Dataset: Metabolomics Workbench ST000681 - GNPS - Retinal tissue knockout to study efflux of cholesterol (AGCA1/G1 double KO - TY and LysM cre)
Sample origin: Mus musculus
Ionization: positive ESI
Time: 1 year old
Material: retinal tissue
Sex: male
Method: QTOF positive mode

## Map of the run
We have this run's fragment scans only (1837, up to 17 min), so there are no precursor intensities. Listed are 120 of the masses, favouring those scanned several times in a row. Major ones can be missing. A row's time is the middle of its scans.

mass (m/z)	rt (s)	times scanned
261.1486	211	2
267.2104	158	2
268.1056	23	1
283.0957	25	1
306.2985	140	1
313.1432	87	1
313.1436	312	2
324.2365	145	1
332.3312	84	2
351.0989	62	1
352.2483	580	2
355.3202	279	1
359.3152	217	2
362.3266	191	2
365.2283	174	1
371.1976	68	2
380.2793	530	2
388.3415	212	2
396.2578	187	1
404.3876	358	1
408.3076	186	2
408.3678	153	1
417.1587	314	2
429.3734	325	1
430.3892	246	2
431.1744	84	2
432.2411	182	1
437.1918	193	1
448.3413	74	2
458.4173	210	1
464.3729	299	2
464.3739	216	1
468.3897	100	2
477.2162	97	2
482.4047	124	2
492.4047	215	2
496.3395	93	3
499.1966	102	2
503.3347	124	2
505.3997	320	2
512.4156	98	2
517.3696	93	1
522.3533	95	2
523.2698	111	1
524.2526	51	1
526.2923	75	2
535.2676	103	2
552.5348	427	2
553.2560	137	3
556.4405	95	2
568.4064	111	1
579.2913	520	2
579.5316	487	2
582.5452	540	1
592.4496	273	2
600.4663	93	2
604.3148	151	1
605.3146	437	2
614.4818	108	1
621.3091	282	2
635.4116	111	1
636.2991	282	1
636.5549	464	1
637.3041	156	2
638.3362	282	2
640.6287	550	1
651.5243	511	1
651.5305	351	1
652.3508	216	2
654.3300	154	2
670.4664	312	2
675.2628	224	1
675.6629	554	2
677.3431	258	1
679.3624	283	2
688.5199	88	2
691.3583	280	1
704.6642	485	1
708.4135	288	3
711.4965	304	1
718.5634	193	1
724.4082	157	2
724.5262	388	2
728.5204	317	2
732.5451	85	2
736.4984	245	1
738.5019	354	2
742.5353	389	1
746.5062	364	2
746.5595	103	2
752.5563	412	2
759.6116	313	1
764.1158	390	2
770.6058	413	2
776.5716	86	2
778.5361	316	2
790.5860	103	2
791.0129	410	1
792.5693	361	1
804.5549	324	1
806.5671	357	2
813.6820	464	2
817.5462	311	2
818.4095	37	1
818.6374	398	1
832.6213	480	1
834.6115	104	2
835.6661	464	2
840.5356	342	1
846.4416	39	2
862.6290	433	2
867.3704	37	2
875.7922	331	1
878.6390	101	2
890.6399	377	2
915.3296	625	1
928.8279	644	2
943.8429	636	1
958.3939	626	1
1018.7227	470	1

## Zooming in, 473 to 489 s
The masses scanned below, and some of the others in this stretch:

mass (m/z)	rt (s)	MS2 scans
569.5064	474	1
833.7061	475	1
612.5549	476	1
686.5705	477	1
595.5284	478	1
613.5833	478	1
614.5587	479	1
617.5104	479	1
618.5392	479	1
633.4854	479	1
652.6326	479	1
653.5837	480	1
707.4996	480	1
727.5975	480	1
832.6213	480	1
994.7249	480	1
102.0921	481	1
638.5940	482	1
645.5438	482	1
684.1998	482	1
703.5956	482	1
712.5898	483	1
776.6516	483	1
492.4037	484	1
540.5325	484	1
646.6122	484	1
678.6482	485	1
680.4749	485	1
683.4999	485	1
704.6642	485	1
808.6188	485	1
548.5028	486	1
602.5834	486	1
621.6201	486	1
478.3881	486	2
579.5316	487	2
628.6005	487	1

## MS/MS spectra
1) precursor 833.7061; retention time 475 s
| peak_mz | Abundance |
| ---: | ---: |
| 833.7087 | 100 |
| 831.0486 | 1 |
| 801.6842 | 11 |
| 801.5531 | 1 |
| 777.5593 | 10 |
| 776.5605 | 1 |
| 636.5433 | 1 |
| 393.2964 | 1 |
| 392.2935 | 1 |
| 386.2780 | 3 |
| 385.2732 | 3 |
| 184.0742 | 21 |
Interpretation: Tentatively the lipid SM 42:0;O3 (C47H97N2O7P, [M+H]+). A better scan would help confirm this.
Peak formulas, by exact mass: 833.7087 = C47H98N2O7P+ precursor | 801.6842 = C46H94N2O6P+ (loss of CH4O) | 184.0742 = C5H15NO4P+

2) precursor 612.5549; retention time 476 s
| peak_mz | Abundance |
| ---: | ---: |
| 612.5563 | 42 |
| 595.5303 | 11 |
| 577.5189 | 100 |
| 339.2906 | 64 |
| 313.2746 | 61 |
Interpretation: Level 3: DG 16:0_18:1 | C37H70O5 | [M+NH4]+.
Peak formulas, by exact mass: 612.5563 = C37H74NO5+ precursor | 595.5303 = C37H71O5+ (loss of NH3) | 577.5189 = C37H69O4+ (loss of H2O + NH3) | 339.2906 = C21H39O3+ | 313.2746 = C19H37O3+

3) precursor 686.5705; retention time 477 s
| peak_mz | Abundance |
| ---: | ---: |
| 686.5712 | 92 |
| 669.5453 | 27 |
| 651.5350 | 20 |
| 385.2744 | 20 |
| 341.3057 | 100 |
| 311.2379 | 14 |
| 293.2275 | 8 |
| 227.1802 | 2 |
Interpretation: [M+NH4]+ of DG 18:0_22:6, C43H72O5 (rule-based lipid annotation).
Peak formulas, by exact mass: 686.5712 = C43H76NO5+ precursor | 669.5453 = C43H73O5+ (loss of NH3) | 651.5350 = C43H71O4+ (loss of H2O + NH3) | 385.2744 = C25H37O3+ | 341.3057 = C21H41O3+ | 311.2379 = C22H31O+ | 293.2275 = C22H29+

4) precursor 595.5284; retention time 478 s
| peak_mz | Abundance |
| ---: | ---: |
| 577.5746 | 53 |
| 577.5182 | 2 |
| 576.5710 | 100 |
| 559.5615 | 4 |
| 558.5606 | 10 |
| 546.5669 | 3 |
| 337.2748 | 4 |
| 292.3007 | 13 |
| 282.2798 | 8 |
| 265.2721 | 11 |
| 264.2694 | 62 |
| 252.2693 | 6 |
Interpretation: Appears at about the same time as scan 2, and the two masses fit one molecule, C37H70O5, as [M+NH4]+ there and [M+H]+ here. The ion is then C37H71O5+.

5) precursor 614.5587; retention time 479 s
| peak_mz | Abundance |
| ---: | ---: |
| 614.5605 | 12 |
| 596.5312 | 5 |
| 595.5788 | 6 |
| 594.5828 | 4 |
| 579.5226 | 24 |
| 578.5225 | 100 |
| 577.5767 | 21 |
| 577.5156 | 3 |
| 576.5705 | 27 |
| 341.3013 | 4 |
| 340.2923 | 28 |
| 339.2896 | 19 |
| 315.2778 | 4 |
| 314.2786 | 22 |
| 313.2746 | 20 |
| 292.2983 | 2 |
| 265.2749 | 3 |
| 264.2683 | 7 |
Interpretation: Ion formula probably C37H74NO5+. The selected precursor is its M+2 isotope peak.

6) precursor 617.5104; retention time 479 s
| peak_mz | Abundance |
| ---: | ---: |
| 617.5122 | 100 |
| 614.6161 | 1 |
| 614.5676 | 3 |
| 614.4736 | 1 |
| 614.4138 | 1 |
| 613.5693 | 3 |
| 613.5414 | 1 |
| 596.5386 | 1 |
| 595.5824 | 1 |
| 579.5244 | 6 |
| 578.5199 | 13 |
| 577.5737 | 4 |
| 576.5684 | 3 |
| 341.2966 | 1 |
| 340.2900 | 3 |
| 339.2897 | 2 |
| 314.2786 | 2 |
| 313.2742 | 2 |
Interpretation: Appears at about the same time as scan 2, and together they fit one molecule, C37H70O5, as [M+NH4]+ there and [M+Na]+ here. That would make the ion C37H70NaO5+.

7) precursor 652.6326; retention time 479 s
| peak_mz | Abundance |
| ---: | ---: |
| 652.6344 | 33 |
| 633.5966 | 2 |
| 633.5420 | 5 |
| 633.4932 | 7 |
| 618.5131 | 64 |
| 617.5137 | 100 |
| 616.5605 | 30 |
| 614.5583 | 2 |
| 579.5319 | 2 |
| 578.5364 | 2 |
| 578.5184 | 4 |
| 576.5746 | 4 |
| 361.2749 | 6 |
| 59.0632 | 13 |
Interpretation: Likely inorganic or metal-containing ion. A better scan would help confirm this.

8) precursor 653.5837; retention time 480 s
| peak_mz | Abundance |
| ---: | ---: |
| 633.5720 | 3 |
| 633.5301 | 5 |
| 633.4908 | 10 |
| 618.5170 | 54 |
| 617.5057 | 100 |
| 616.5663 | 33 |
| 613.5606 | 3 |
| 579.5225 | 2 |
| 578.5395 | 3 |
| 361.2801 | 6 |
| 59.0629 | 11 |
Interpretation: Likely inorganic or metal-containing ion. A better scan would help confirm this.

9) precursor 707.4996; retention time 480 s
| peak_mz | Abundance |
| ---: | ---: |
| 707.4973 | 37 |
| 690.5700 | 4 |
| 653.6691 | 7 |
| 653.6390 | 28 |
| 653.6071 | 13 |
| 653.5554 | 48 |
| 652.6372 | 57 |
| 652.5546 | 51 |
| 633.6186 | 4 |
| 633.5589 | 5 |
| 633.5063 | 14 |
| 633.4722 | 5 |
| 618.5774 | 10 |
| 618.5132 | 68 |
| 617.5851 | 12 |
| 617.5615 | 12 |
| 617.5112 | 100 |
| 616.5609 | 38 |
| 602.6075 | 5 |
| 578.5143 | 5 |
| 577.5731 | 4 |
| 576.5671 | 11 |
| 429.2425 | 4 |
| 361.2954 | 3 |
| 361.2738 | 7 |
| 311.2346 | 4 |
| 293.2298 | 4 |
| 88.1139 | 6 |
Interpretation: Elutes with scan 3, and the two masses fit one molecule, C43H72O5, as [M+NH4]+ there and [M+K]+ here. That would make the ion C43H72KO5+.

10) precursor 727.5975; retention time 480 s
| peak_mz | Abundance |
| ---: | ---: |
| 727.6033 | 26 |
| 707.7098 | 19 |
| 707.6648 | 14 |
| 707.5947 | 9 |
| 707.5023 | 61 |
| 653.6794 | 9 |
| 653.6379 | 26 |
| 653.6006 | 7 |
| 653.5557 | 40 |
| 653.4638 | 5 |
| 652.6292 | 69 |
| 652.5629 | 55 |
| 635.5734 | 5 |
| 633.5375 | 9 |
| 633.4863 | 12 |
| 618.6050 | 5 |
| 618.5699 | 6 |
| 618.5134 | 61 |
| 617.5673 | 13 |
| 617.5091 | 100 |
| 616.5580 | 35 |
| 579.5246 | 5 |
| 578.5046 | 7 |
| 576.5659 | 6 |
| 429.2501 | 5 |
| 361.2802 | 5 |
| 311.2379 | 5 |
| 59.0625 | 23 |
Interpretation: Composition C45H79N2O5+; not identified further. This ion alone may not settle the call.

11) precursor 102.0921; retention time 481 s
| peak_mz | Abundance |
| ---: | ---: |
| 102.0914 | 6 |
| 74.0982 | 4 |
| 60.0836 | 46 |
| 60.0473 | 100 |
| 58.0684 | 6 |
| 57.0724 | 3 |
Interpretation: Ion formula probably C5H12NO+.

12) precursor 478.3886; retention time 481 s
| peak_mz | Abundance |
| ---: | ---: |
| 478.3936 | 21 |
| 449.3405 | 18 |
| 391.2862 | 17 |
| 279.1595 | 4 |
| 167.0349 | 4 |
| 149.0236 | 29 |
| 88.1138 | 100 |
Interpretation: Ion formula probably C29H52NO4+. A better scan would help confirm this. Much of the strong signal is not assigned to this ion.

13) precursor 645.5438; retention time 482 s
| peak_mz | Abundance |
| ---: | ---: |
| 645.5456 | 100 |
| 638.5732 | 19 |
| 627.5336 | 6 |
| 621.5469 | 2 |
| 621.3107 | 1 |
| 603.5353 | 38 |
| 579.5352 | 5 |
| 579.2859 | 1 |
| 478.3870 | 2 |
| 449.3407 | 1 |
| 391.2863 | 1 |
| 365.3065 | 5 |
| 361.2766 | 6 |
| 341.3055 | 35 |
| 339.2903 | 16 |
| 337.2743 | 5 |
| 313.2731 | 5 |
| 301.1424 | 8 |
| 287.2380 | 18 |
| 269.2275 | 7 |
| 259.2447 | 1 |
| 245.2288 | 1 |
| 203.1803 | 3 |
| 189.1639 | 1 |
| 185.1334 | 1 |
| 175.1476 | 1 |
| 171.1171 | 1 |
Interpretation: Likely formula C41H72O5 ([M+H]+, ion C41H73O5+). Likely class: Glycerolipids.
Peak formulas, by exact mass: 645.5456 = C41H73O5+ precursor | 627.5336 = C41H71O4+ (loss of H2O) | 603.5353 = C39H71O4+ (loss of C2H2O) | 579.5352 = C37H71O4+ (loss of C4H2O) | 365.3065 = C23H41O3+ | 361.2766 = C23H37O3+ | 341.3055 = C21H41O3+ | 339.2903 = C21H39O3+ | 337.2743 = C21H37O3+ | 313.2731 = C19H37O3+ | 287.2380 = C20H31O+ | 269.2275 = C20H29+ | 203.1803 = C15H23+

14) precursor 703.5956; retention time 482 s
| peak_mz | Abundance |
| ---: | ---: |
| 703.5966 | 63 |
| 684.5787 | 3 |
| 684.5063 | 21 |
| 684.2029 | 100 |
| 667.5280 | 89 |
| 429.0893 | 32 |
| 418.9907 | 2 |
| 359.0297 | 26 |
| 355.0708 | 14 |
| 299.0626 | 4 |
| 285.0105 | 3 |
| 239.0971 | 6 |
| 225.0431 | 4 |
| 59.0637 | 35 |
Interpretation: Composition C43H79N2O5+; not identified further. This ion alone may not settle the call. Much of the strong signal is not assigned to this ion.

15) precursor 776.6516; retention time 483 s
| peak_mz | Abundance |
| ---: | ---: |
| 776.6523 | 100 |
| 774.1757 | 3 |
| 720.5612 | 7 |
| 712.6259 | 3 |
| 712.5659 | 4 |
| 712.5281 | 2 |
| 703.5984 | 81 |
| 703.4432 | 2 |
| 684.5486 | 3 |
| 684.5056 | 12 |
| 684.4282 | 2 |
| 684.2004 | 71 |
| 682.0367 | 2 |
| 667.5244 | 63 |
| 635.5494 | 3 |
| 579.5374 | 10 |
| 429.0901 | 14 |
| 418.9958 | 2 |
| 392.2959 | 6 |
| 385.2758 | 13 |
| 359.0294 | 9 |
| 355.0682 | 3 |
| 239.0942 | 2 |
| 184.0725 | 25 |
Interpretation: Ion formula probably C44H91NO7P+. A better scan would help confirm this.

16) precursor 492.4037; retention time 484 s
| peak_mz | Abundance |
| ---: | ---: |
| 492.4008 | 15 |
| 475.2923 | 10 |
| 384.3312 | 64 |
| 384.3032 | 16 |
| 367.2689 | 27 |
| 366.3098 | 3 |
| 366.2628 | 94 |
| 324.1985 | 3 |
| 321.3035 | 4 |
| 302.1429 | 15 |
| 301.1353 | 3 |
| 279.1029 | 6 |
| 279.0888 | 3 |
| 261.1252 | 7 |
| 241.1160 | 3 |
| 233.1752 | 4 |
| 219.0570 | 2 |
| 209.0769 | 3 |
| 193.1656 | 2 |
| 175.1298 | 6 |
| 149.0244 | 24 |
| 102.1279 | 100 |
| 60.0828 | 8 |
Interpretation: Ion formula probably C30H54NO4+.
Peak formulas, by exact mass: 492.4008 = C30H54NO4+ precursor | 366.2628 = C21H36NO4+ | 233.1752 = C12H25O4+ | 149.0244 = C8H5O3+

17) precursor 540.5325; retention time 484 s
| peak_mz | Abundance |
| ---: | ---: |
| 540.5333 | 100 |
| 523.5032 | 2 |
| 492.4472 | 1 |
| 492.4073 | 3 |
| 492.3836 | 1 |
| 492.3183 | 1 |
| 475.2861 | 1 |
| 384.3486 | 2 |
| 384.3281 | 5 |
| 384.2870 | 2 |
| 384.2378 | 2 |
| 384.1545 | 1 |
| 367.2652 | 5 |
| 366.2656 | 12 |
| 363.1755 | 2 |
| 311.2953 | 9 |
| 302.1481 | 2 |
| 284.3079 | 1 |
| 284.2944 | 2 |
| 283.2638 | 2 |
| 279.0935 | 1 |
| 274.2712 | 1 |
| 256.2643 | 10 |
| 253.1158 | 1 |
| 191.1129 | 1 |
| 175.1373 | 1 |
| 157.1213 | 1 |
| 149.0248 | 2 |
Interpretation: Ion formula probably C34H70NO3+.

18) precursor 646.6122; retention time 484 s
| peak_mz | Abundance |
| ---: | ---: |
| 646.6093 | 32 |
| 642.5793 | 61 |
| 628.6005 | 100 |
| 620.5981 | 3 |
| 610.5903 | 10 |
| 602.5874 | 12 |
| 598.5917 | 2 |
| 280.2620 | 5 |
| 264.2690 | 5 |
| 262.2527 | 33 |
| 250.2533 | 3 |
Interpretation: Tentatively the lipid Cer 42:3;O2 (C42H79NO3, [M+H]+).
Peak formulas, by exact mass: 646.6093 = C42H80NO3+ precursor | 628.6005 = C42H78NO2+ (loss of H2O) | 610.5903 = C42H76NO+ (loss of 2 H2O) | 602.5874 = C40H76NO2+ (loss of C2H4O) | 280.2620 = C18H34NO+ | 264.2690 = C18H34N+ | 262.2527 = C18H32N+

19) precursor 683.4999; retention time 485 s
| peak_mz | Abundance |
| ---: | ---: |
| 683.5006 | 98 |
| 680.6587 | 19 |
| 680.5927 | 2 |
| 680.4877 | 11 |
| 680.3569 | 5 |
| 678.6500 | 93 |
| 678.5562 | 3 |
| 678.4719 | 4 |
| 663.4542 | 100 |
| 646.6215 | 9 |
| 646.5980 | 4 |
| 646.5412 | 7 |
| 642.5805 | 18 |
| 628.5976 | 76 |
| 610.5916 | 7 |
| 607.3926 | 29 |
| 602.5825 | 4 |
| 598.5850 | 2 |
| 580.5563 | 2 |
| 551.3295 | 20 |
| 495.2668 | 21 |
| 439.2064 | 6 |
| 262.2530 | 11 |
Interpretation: Appears at about the same time as scan 13, and together they fit one molecule, C41H72O5, as [M+H]+ there and [M+K]+ here. That would make the ion C41H72KO5+.

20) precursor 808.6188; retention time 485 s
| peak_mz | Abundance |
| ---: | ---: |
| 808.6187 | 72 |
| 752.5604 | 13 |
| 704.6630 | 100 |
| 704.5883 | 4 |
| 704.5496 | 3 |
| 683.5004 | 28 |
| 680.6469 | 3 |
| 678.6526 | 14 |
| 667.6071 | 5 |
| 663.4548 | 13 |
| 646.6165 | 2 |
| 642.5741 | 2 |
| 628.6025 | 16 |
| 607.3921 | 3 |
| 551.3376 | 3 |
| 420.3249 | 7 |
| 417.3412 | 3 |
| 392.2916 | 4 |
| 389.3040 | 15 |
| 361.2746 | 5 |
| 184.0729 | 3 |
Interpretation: Ion formula probably C47H87NO7P+.

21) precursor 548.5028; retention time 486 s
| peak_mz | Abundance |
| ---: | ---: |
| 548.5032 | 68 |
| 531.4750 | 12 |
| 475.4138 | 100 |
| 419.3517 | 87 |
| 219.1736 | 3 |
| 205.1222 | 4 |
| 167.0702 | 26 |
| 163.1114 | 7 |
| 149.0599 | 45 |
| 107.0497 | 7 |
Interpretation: [M+NH4]+ of C35H62O3; probably Irganox 1076, CCCCCCCCCCCCCCCCCCOC(=O)CCc1cc(C(C)(C)C)c(O)c(C(C)(C)C)c1 or a near isomer. Likely class: Fatty Acyls.
Peak formulas, by exact mass: 548.5032 = C35H66NO3+ precursor | 531.4750 = C35H63O3+ (loss of NH3) | 475.4138 = C31H55O3+ (loss of C4H11N) | 419.3517 = C27H47O3+ | 167.0702 = C9H11O3+ | 163.1114 = C11H15O+ | 149.0599 = C9H9O2+ | 107.0497 = C7H7O+

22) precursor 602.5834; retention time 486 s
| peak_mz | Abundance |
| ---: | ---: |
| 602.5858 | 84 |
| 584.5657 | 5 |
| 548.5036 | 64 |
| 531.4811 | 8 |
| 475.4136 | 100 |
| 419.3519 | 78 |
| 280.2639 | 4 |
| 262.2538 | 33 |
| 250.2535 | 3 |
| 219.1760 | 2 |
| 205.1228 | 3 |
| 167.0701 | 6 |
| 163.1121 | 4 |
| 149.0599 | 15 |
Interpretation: Ion formula probably C40H76NO2+. A better scan would help confirm this. Much of the strong signal is not assigned to this ion.

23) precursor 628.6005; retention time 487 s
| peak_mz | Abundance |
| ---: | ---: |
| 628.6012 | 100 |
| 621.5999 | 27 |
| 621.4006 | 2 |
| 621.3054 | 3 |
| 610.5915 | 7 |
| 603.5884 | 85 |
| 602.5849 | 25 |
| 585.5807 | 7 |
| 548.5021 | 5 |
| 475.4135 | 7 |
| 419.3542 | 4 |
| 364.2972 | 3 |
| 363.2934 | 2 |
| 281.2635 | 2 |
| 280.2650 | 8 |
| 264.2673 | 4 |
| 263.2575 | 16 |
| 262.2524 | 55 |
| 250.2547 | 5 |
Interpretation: Comes out with scan 18, and together they fit one molecule, C42H79NO3, as [M+H]+ there and [M+H-H2O]+ here. That would make the ion C42H78NO2+.

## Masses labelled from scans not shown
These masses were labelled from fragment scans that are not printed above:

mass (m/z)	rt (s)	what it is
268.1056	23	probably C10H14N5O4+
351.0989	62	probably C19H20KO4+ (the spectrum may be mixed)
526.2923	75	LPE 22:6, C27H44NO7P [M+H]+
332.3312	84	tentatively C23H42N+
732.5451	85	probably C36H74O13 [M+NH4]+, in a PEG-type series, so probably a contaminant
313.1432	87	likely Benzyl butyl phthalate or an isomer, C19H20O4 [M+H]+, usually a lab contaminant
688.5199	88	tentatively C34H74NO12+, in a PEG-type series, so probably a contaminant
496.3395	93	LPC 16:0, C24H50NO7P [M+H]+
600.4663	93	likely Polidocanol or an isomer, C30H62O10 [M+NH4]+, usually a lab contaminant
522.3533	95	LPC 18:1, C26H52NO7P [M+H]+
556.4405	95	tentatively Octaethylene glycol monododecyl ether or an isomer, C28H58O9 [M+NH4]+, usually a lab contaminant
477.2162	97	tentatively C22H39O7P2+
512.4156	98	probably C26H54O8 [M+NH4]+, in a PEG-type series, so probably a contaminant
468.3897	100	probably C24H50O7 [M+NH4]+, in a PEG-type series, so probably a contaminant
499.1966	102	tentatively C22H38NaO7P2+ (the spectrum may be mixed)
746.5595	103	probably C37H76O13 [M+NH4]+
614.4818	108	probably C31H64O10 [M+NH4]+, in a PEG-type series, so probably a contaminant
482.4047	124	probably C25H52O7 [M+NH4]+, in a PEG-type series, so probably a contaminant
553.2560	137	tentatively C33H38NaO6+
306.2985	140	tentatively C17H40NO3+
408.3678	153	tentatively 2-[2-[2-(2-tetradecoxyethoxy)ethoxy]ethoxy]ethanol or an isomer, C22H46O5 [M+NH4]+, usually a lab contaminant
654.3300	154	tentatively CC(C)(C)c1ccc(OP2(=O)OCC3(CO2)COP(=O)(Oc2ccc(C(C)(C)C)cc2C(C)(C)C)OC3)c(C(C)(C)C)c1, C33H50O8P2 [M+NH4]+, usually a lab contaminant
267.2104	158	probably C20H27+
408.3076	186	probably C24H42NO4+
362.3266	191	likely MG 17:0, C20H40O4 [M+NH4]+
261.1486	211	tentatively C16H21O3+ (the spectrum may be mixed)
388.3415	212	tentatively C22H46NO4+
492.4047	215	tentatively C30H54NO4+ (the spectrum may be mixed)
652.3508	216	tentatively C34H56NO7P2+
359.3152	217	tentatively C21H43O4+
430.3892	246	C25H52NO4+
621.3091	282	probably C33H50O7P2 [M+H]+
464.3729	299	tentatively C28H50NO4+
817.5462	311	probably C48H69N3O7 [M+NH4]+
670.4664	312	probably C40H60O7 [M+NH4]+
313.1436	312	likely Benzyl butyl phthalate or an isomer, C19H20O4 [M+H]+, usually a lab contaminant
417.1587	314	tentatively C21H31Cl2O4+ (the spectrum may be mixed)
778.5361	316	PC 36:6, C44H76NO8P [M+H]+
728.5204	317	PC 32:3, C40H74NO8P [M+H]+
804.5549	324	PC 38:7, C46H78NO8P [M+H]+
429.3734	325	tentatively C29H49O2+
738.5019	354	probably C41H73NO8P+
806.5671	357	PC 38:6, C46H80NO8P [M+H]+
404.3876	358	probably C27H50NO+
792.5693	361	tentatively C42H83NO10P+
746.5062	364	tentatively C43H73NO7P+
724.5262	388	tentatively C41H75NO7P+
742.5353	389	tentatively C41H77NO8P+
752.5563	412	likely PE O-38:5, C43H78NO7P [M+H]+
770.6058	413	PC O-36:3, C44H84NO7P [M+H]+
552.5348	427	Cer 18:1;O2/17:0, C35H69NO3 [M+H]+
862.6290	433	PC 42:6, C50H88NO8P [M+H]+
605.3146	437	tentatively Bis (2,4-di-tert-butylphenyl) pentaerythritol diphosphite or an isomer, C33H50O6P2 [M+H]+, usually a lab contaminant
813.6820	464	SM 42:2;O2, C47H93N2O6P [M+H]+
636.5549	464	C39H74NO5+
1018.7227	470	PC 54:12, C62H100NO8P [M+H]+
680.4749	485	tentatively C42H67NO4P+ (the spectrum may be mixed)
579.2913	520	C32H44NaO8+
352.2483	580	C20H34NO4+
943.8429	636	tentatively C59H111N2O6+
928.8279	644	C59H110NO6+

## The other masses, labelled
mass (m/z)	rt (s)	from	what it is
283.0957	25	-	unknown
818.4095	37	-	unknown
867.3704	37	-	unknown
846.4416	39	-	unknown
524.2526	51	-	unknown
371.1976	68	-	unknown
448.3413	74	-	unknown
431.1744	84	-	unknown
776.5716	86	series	probably a PEG-type polymer or detergent, one of a series with steps of C2H4O
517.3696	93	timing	probably [M+Na]+ of the molecule that gives 512.4156 (C26H54O8), in a PEG-type series, so probably a contaminant
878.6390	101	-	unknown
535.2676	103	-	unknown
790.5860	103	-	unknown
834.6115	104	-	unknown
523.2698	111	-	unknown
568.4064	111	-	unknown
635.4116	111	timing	probably [M+K]+ of the molecule that gives 614.4818 (C31H64O10), in a PEG-type series, so probably a contaminant
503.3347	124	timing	probably [M+K]+ of the molecule that gives 482.4047 (C25H52O7), in a PEG-type series, so probably a contaminant
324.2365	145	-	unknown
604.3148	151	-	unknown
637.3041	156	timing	probably [M+H]+ of the molecule that gives 654.3300 (C33H50O8P2), usually a lab contaminant
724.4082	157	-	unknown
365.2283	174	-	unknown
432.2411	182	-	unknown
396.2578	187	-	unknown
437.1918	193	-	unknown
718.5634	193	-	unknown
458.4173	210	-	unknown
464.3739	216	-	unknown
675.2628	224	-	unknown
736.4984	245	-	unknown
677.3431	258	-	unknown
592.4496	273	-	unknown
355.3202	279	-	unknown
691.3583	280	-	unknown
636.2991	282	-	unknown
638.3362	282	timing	probably [M+NH4]+ of the molecule that gives 621.3091 (C33H50O7P2)
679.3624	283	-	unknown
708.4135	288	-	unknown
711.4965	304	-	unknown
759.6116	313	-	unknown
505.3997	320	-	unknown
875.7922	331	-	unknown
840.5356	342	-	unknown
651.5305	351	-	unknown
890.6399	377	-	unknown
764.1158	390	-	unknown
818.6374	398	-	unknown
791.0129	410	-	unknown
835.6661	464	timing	probably [M+Na]+ of the molecule that gives 813.6820 (SM 42:2;O2)
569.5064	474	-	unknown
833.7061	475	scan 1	tentatively SM 42:0;O3, C47H97N2O7P [M+H]+
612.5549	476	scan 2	DG 16:0_18:1, C37H70O5 [M+NH4]+
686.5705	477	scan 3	DG 18:0_22:6, C43H72O5 [M+NH4]+
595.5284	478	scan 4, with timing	probably [M+H]+ of the molecule that gives 612.5549 (DG 16:0_18:1)
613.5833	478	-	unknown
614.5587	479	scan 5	perhaps an isotope peak of C37H74NO5+
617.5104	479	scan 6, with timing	probably [M+Na]+ of the molecule that gives 612.5549 (DG 16:0_18:1)
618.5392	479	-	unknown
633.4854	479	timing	probably [M+K]+ of the molecule that gives 612.5549 (DG 16:0_18:1)
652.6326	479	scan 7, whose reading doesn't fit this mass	unknown
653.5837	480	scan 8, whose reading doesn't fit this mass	unknown
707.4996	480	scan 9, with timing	probably [M+K]+ of the molecule that gives 686.5705 (DG 18:0_22:6)
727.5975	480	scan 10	probably C45H79N2O5+
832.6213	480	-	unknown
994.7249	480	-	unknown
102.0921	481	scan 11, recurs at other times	tentatively C5H12NO+ (perhaps background, or a peak's tail)
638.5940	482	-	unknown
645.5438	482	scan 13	probably C41H72O5 [M+H]+
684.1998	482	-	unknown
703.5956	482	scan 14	probably C43H79N2O5+ (the spectrum may be mixed)
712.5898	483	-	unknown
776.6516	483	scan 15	tentatively C44H91NO7P+
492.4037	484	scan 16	tentatively C30H54NO4+
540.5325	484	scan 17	tentatively C34H70NO3+
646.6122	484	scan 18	tentatively Cer 42:3;O2, C42H79NO3 [M+H]+
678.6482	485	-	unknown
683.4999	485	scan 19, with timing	probably [M+K]+ of the molecule that gives 645.5438 (C41H72O5)
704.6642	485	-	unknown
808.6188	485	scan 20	tentatively C47H87NO7P+
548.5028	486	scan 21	likely Irganox 1076 or an isomer, C35H62O3 [M+NH4]+, usually a lab contaminant
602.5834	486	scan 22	tentatively C40H76NO2+ (the spectrum may be mixed)
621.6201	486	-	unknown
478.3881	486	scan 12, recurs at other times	tentatively C29H52NO4+ (the spectrum may be mixed) (perhaps background, or a peak's tail)
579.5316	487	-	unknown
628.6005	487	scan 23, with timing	probably [M+H-H2O]+ of the molecule that gives 646.6122 (tentatively Cer 42:3;O2)
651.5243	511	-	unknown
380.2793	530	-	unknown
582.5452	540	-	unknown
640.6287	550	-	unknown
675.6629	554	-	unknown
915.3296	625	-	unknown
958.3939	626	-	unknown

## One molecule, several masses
- At 98 s, 2 masses probably come from one molecule, C26H54O8, in a PEG-type series, so probably a contaminant: 512.4156 [M+NH4]+ and 517.3696 [M+Na]+.
- At 108 s, 2 masses probably come from one molecule, C31H64O10, in a PEG-type series, so probably a contaminant: 614.4818 [M+NH4]+ and 635.4116 [M+K]+.
- At 124 s, 2 masses probably come from one molecule, C25H52O7, in a PEG-type series, so probably a contaminant: 482.4047 [M+NH4]+ and 503.3347 [M+K]+.
- At 154 s, 2 masses probably come from one molecule, tentatively CC(C)(C)c1ccc(OP2(=O)OCC3(CO2)COP(=O)(Oc2ccc(C(C)(C)C)cc2C(C)(C)C)OC3)c(C(C)(C)C)c1 (C33H50O8P2), usually a lab contaminant: 654.3300 [M+NH4]+ and 637.3041 [M+H]+.
- At 282 s, 2 masses probably come from one molecule, C33H50O7P2: 621.3091 [M+H]+ and 638.3362 [M+NH4]+.
- At 464 s, 2 masses probably come from one molecule, SM 42:2;O2 (C47H93N2O6P): 813.6820 [M+H]+ and 835.6661 [M+Na]+.
- At 476 s, 4 masses probably come from one molecule, DG 16:0_18:1 (C37H70O5): 612.5549 [M+NH4]+, 595.5284 [M+H]+, 617.5104 [M+Na]+ and 633.4854 [M+K]+.
- At 477 s, 2 masses probably come from one molecule, DG 18:0_22:6 (C43H72O5): 686.5705 [M+NH4]+ and 707.4996 [M+K]+.
- At 482 s, 2 masses probably come from one molecule, C41H72O5: 645.5438 [M+H]+ and 683.4999 [M+K]+.
- At 484 s, 2 masses probably come from one molecule, tentatively Cer 42:3;O2 (C42H79NO3): 646.6122 [M+H]+ and 628.6005 [M+H-H2O]+.